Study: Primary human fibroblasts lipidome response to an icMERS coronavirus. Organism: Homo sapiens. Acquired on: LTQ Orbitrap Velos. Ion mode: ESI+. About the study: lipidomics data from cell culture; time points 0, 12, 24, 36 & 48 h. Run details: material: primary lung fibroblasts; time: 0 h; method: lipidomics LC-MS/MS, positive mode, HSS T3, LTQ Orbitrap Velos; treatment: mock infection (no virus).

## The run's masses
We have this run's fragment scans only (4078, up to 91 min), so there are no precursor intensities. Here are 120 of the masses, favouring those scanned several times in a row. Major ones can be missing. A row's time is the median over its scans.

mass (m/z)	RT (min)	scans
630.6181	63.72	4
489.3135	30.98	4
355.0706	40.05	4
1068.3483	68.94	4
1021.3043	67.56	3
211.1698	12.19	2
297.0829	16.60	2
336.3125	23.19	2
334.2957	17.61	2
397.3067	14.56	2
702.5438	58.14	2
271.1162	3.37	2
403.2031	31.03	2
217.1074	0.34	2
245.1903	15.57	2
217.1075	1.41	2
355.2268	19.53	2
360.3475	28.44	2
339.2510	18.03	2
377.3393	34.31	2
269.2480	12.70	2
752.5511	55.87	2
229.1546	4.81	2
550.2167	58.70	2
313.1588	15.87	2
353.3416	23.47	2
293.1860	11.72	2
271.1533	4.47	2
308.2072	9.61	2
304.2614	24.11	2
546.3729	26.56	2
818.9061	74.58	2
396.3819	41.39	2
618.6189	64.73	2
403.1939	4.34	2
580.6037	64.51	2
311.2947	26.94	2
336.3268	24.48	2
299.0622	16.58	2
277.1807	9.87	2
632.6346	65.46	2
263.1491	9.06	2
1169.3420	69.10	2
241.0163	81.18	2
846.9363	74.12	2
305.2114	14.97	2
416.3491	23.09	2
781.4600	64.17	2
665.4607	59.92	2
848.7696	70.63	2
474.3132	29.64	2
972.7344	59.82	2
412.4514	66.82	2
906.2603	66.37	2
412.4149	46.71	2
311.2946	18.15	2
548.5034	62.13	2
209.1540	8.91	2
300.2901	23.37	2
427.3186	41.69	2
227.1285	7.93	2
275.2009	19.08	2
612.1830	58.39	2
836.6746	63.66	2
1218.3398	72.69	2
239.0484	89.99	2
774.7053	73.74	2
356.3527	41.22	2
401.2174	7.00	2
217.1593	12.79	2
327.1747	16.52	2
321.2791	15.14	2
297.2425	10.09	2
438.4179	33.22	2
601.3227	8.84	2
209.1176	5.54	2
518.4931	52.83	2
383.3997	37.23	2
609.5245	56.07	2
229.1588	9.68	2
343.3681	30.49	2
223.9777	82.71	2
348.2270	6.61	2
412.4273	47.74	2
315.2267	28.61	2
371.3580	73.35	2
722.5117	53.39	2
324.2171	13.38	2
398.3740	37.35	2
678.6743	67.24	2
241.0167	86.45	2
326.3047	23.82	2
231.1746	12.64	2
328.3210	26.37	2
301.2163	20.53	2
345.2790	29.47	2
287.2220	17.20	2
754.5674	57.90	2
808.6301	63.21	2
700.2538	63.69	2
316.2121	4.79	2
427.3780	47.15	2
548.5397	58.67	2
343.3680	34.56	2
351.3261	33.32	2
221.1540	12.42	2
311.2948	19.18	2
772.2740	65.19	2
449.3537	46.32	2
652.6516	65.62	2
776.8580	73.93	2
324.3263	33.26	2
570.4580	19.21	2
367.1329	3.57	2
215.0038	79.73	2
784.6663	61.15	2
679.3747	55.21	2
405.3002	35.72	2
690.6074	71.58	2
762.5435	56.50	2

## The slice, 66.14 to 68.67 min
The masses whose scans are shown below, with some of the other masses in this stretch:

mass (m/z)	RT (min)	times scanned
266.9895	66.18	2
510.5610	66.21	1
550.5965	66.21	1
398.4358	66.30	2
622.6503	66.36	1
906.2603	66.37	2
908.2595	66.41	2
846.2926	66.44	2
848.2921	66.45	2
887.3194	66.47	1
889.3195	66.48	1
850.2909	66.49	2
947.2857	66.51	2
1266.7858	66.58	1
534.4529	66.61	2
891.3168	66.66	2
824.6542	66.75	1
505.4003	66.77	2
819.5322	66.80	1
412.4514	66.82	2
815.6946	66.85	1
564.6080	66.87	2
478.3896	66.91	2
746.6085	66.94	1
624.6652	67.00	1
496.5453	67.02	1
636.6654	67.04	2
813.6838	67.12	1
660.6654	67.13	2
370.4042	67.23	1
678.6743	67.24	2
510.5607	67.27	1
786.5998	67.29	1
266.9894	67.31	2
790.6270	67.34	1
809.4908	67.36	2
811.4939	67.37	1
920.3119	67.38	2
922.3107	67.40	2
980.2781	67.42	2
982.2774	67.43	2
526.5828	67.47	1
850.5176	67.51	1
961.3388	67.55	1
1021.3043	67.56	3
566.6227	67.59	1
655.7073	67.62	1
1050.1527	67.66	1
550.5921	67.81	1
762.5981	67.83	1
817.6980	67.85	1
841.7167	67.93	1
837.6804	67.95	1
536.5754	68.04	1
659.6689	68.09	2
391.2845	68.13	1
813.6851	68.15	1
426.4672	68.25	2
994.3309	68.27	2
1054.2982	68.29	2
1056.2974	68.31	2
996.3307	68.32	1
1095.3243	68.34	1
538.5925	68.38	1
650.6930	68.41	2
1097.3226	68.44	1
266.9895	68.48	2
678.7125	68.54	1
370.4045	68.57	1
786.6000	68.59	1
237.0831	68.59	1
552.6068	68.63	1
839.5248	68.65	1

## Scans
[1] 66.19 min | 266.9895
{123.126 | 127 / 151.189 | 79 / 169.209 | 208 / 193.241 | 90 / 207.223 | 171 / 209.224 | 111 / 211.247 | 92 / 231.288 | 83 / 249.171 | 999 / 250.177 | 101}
Reads as inorganic or metal-containing ion. A better scan would help confirm this.

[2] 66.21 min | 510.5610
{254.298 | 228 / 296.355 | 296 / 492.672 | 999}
Best ion formula, uncertain: C34H72NO+.

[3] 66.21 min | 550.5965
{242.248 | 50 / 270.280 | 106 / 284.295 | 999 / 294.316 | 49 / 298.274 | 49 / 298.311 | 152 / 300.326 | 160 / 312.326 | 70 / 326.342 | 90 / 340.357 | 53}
Best ion formula, uncertain: C37H76NO+.
Structure candidates for C37H75NO [M+H]+, most likely first: N-octadecylnonadecanamide, CCCCCCCCCCCCCCCCCCNC(=O)CCCCCCCCCCCCCCCCCC, p=10%; CCCCCCCCCCCCCCCCCCCCCCNC(=O)CCCCCCCCCCCCCC (in silico), p=4%; N-heptadecylicosanamide, CCCCCCCCCCCCCCCCCCCC(=O)NCCCCCCCCCCCCCCCCC, p=3%; CCCCCCCCCCCCCCCCCCCNC(=O)CCCCCCCCCCCCCCCCC (in silico), p=3%; other, p=80%
Peak formulas, by exact mass: 340.357 C22H46NO+; 326.342 C21H44NO+; 312.326 C20H42NO+; 300.326 C19H42NO+; 298.311 C19H40NO+; 294.316 C20H40N+; 284.295 C18H38NO+; 270.280 C17H36NO+; 242.248 C15H32NO+

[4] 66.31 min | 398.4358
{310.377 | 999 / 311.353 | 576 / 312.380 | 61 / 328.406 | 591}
Best ion formula, uncertain: C26H56NO+.

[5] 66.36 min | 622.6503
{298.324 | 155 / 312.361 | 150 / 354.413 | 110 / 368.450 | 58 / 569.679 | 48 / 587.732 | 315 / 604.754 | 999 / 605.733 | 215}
Best ion formula, uncertain: C41H84NO2+. A better scan would help confirm this. Some main peaks are unassigned, so the spectrum may be mixed.

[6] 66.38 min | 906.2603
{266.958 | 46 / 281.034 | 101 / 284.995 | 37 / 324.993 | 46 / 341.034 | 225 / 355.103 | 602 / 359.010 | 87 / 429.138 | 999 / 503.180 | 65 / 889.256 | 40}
Reads as siloxane background ion. A better scan would help confirm this.

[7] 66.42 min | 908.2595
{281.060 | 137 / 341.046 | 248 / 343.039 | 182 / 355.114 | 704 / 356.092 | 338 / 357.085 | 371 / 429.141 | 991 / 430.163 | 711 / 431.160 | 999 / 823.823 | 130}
Reads as siloxane background ion. A better scan would help confirm this.

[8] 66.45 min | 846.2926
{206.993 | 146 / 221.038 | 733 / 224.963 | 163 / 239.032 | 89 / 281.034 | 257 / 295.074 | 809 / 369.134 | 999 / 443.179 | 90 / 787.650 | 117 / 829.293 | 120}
Reads as siloxane background ion. A better scan would help confirm this.

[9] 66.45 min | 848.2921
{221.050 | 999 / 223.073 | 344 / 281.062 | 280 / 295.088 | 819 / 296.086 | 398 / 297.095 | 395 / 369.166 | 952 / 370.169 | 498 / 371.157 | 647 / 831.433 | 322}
Reads as siloxane background ion. A better scan would help confirm this.

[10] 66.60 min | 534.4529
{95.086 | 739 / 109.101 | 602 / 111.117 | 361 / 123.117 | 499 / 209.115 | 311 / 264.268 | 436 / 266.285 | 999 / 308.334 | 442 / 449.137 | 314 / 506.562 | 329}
Best ion formula, uncertain: C33H60NO4+.
Peak formulas, by exact mass: 266.285 C18H36N+; 264.268 C18H34N+; 123.117 C9H15+; 111.117 C8H15+; 109.101 C8H13+; 95.086 C7H11+

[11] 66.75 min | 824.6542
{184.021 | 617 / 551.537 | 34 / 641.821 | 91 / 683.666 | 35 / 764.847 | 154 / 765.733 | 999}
Best ion formula, uncertain: C48H91NO7P+. Some main peaks are unassigned, so the spectrum may be mixed.

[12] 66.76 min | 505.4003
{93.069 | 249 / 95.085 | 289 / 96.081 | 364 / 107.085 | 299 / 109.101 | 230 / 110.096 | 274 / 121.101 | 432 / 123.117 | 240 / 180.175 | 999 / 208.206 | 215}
Best ion formula, uncertain: C30H53N2O4+. A better scan would help confirm this.
Peak formulas, by exact mass: 208.206 C14H26N+; 180.175 C12H22N+; 123.117 C9H15+; 121.101 C9H13+; 110.096 C7H12N+; 109.101 C8H13+; 107.085 C8H11+; 96.081 C6H10N+; 95.085 C7H11+; 93.069 C7H9+

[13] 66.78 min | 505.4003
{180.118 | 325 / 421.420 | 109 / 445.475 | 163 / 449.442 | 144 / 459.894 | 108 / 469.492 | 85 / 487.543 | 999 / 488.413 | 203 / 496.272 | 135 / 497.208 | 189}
Best ion formula, uncertain: C30H53N2O4+. A better scan would help confirm this. Some main peaks are unassigned, so the spectrum may be mixed.

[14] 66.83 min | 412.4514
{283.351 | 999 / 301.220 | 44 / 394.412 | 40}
Composition C27H58NO+; not identified further. A better scan would help confirm this. Some main peaks are unassigned, so the spectrum may be mixed.

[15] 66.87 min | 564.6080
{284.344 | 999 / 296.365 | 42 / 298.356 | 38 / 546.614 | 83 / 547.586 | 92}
Best ion formula, uncertain: C38H78NO+.

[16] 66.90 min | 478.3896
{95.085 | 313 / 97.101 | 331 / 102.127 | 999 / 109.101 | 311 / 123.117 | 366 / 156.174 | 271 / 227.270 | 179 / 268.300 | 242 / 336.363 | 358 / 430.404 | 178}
Best ion formula, uncertain: C29H52NO4+.
Peak formulas, by exact mass: 336.363 C23H46N+ (C6H6O4 lost); 268.300 C18H38N+; 156.174 C10H22N+; 123.117 C9H15+; 109.101 C8H13+; 102.127 C6H16N+; 97.101 C7H13+; 95.085 C7H11+

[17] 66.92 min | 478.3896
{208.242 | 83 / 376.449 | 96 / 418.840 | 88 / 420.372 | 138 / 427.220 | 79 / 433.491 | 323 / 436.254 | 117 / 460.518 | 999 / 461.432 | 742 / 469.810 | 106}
Best ion formula, uncertain: C29H52NO4+.

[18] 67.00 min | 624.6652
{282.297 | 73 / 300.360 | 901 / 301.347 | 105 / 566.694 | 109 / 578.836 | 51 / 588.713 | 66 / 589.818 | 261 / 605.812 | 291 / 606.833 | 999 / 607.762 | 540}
Reads as inorganic or metal-containing ion. A better scan would help confirm this.

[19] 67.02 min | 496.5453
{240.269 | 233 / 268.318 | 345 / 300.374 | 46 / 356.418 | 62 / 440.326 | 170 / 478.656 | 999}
Best ion formula, uncertain: C33H70NO+.

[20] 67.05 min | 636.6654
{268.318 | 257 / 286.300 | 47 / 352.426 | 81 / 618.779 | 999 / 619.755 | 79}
Composition C42H86NO2+; not identified further. A better scan would help confirm this. Some main peaks are unassigned, so the spectrum may be mixed.

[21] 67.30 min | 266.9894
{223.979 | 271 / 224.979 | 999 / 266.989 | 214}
Reads as inorganic or metal-containing ion.

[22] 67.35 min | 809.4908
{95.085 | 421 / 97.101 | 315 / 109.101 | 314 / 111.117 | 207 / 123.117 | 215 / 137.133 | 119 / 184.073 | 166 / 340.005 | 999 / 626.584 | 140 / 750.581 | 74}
By mass alone: 137.133 C10H17+, 123.117 C9H15+, 111.117 C8H15+, 109.101 C8H13+, 97.101 C7H13+, 95.085 C7H11+. No formula scored well. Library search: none.

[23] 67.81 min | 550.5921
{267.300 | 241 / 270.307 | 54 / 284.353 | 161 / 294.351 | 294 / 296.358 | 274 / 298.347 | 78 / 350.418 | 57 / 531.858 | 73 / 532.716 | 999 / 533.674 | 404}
Best ion formula, uncertain: C37H76NO+. A better scan would help confirm this.

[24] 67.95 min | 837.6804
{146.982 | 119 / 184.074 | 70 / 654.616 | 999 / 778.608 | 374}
Likely the lipid SM 42:1;O2 (C47H95N2O6P, [M+Na]+).
Peak formulas, by exact mass: 778.608 C44H86NNaO6P+ (C3H9N lost); 146.982 C2H5NaO4P+

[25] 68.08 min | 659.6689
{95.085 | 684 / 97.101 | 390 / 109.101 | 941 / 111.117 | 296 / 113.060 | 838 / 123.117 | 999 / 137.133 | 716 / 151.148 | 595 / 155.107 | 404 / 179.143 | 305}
Formula candidates: C45H87O2+, score 0.84. Assuming C45H87O2+: fragments: 179.143 C12H19O+, 155.107 C9H15O2+, 151.148 C11H19+, 137.133 C10H17+, 123.117 C9H15+, 113.060 C6H9O2+, 111.117 C8H15+, 109.101 C8H13+, 97.101 C7H13+, 95.085 C7H11+. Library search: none.

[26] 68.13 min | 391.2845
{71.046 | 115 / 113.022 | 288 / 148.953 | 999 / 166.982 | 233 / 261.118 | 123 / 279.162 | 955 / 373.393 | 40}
Best ion formula, uncertain: C24H39O4+. A better scan would help confirm this. Some main peaks are unassigned, so the spectrum may be mixed.

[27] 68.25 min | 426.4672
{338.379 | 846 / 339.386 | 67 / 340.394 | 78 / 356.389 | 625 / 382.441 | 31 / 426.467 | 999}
Composition C28H60NO+; not identified further. Class: Organonitrogen compounds.
Peak formulas, by exact mass: 426.467 C28H60NO+ precursor; 356.389 C23H50NO+ (C5H10 lost); 340.394 C23H50N+ (C5H10O lost); 338.379 C23H48N+ (C5H12O lost)

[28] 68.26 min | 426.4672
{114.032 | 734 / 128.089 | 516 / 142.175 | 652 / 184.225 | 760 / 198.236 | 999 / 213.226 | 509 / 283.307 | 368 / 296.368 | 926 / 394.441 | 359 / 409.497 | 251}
Best ion formula, uncertain: C28H60NO+. Some main peaks are unassigned, so the spectrum may be mixed.

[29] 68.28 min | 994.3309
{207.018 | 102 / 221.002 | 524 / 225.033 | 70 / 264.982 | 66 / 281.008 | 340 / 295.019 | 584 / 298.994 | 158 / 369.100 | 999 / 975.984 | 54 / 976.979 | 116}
Reads as siloxane background ion. A better scan would help confirm this.

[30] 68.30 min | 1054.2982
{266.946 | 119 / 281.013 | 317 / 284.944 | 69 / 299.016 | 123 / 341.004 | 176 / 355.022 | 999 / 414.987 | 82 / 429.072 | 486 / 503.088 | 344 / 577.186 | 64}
Reads as siloxane background ion. A better scan would help confirm this.

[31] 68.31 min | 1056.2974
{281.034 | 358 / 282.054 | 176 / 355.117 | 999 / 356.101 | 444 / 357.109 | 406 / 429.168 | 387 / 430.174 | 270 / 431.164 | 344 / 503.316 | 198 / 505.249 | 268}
Reads as siloxane background ion. A better scan would help confirm this.

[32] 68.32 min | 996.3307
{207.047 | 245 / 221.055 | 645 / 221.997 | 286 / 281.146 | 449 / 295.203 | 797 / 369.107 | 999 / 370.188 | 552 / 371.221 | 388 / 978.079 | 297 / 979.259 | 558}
Reads as siloxane background ion. A better scan would help confirm this.

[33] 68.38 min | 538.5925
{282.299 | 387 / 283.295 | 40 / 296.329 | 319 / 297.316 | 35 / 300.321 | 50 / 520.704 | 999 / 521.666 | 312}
Composition C36H76NO+; not identified further. A better scan would help confirm this.

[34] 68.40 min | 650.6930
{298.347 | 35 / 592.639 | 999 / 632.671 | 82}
Reads as inorganic or metal-containing ion. A better scan would help confirm this.

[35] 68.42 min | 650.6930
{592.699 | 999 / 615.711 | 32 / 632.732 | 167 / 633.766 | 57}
Reads as inorganic or metal-containing ion.

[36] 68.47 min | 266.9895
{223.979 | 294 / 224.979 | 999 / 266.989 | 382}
Reads as inorganic or metal-containing ion.

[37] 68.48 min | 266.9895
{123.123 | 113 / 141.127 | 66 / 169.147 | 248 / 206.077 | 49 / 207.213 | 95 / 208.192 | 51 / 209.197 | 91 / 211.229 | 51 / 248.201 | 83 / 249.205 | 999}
Reads as inorganic or metal-containing ion. A better scan would help confirm this.

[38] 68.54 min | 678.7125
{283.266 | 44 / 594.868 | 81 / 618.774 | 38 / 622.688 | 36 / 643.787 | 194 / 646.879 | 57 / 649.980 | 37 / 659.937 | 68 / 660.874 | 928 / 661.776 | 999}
Reads as inorganic or metal-containing ion. A better scan would help confirm this.

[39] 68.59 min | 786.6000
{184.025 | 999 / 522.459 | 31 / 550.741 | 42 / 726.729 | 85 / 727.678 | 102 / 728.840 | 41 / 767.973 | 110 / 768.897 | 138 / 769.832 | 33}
Best ion formula, uncertain: C44H85NO8P+.

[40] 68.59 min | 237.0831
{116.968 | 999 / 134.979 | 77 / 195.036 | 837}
Reads as inorganic or metal-containing ion.

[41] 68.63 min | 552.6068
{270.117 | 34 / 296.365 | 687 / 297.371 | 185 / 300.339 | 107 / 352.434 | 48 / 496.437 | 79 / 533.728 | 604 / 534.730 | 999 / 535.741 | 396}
Reads as inorganic or metal-containing ion. A better scan would help confirm this.

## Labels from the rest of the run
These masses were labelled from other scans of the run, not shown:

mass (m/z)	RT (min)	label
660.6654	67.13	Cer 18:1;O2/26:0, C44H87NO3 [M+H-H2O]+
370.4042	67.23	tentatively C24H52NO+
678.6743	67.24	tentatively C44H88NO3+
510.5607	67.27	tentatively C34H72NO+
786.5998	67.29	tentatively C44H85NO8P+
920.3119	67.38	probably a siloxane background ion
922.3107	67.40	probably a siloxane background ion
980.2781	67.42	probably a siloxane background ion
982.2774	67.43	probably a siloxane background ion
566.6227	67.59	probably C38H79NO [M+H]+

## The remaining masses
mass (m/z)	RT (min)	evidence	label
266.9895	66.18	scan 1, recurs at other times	probably an inorganic or metal-containing ion (perhaps background, or a peak's tail)
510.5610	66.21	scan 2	tentatively C34H72NO+
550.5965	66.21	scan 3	tentatively C37H76NO+
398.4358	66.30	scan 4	tentatively C26H56NO+
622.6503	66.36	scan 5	tentatively C41H84NO2+ (the spectrum may be mixed)
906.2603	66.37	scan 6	probably a siloxane background ion
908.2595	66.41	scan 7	probably a siloxane background ion
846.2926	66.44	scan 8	probably a siloxane background ion
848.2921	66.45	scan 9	probably a siloxane background ion
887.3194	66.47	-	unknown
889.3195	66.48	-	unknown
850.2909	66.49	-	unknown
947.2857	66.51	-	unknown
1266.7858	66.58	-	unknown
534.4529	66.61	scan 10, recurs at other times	tentatively C33H60NO4+ (perhaps background, or a peak's tail)
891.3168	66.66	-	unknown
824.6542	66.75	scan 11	tentatively C48H91NO7P+ (the spectrum may be mixed)
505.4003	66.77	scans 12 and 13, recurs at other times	tentatively C30H53N2O4+ (perhaps background, or a peak's tail)
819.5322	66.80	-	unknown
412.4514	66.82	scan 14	probably C27H58NO+ (the spectrum may be mixed)
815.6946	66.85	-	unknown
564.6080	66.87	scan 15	tentatively C38H78NO+
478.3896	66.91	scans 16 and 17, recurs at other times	tentatively C29H52NO4+ (perhaps background, or a peak's tail)
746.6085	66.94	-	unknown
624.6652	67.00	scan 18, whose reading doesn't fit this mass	unknown
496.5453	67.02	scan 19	tentatively C33H70NO+
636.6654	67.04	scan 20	probably C42H86NO2+ (the spectrum may be mixed)
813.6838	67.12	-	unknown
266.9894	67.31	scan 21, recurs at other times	probably an inorganic or metal-containing ion (perhaps background, or a peak's tail)
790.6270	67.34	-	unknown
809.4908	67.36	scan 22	unknown
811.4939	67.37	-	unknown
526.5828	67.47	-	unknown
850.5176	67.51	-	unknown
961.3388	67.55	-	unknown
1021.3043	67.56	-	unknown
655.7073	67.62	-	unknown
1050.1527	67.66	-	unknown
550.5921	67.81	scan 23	tentatively C37H76NO+
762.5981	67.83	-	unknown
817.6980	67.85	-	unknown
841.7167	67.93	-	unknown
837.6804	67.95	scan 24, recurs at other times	likely SM 42:1;O2, C47H95N2O6P [M+Na]+ (perhaps background, or a peak's tail)
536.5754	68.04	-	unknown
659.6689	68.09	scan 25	unknown
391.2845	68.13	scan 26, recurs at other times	tentatively C24H39O4+ (the spectrum may be mixed) (perhaps background, or a peak's tail)
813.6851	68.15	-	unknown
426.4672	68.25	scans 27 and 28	C28H60NO+
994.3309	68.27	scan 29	probably a siloxane background ion
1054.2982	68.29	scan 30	probably a siloxane background ion
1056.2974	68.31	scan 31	probably a siloxane background ion
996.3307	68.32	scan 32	probably a siloxane background ion
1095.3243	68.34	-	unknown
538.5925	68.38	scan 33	probably C36H76NO+
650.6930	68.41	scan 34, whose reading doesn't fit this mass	unknown
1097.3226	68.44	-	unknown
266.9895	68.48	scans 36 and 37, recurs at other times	probably an inorganic or metal-containing ion (perhaps background, or a peak's tail)
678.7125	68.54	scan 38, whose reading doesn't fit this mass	unknown
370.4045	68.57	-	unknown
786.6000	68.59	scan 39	tentatively C44H85NO8P+
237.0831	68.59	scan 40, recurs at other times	probably an inorganic or metal-containing ion (perhaps background, or a peak's tail)
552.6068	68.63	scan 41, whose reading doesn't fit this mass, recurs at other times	unknown (perhaps background, or a peak's tail)
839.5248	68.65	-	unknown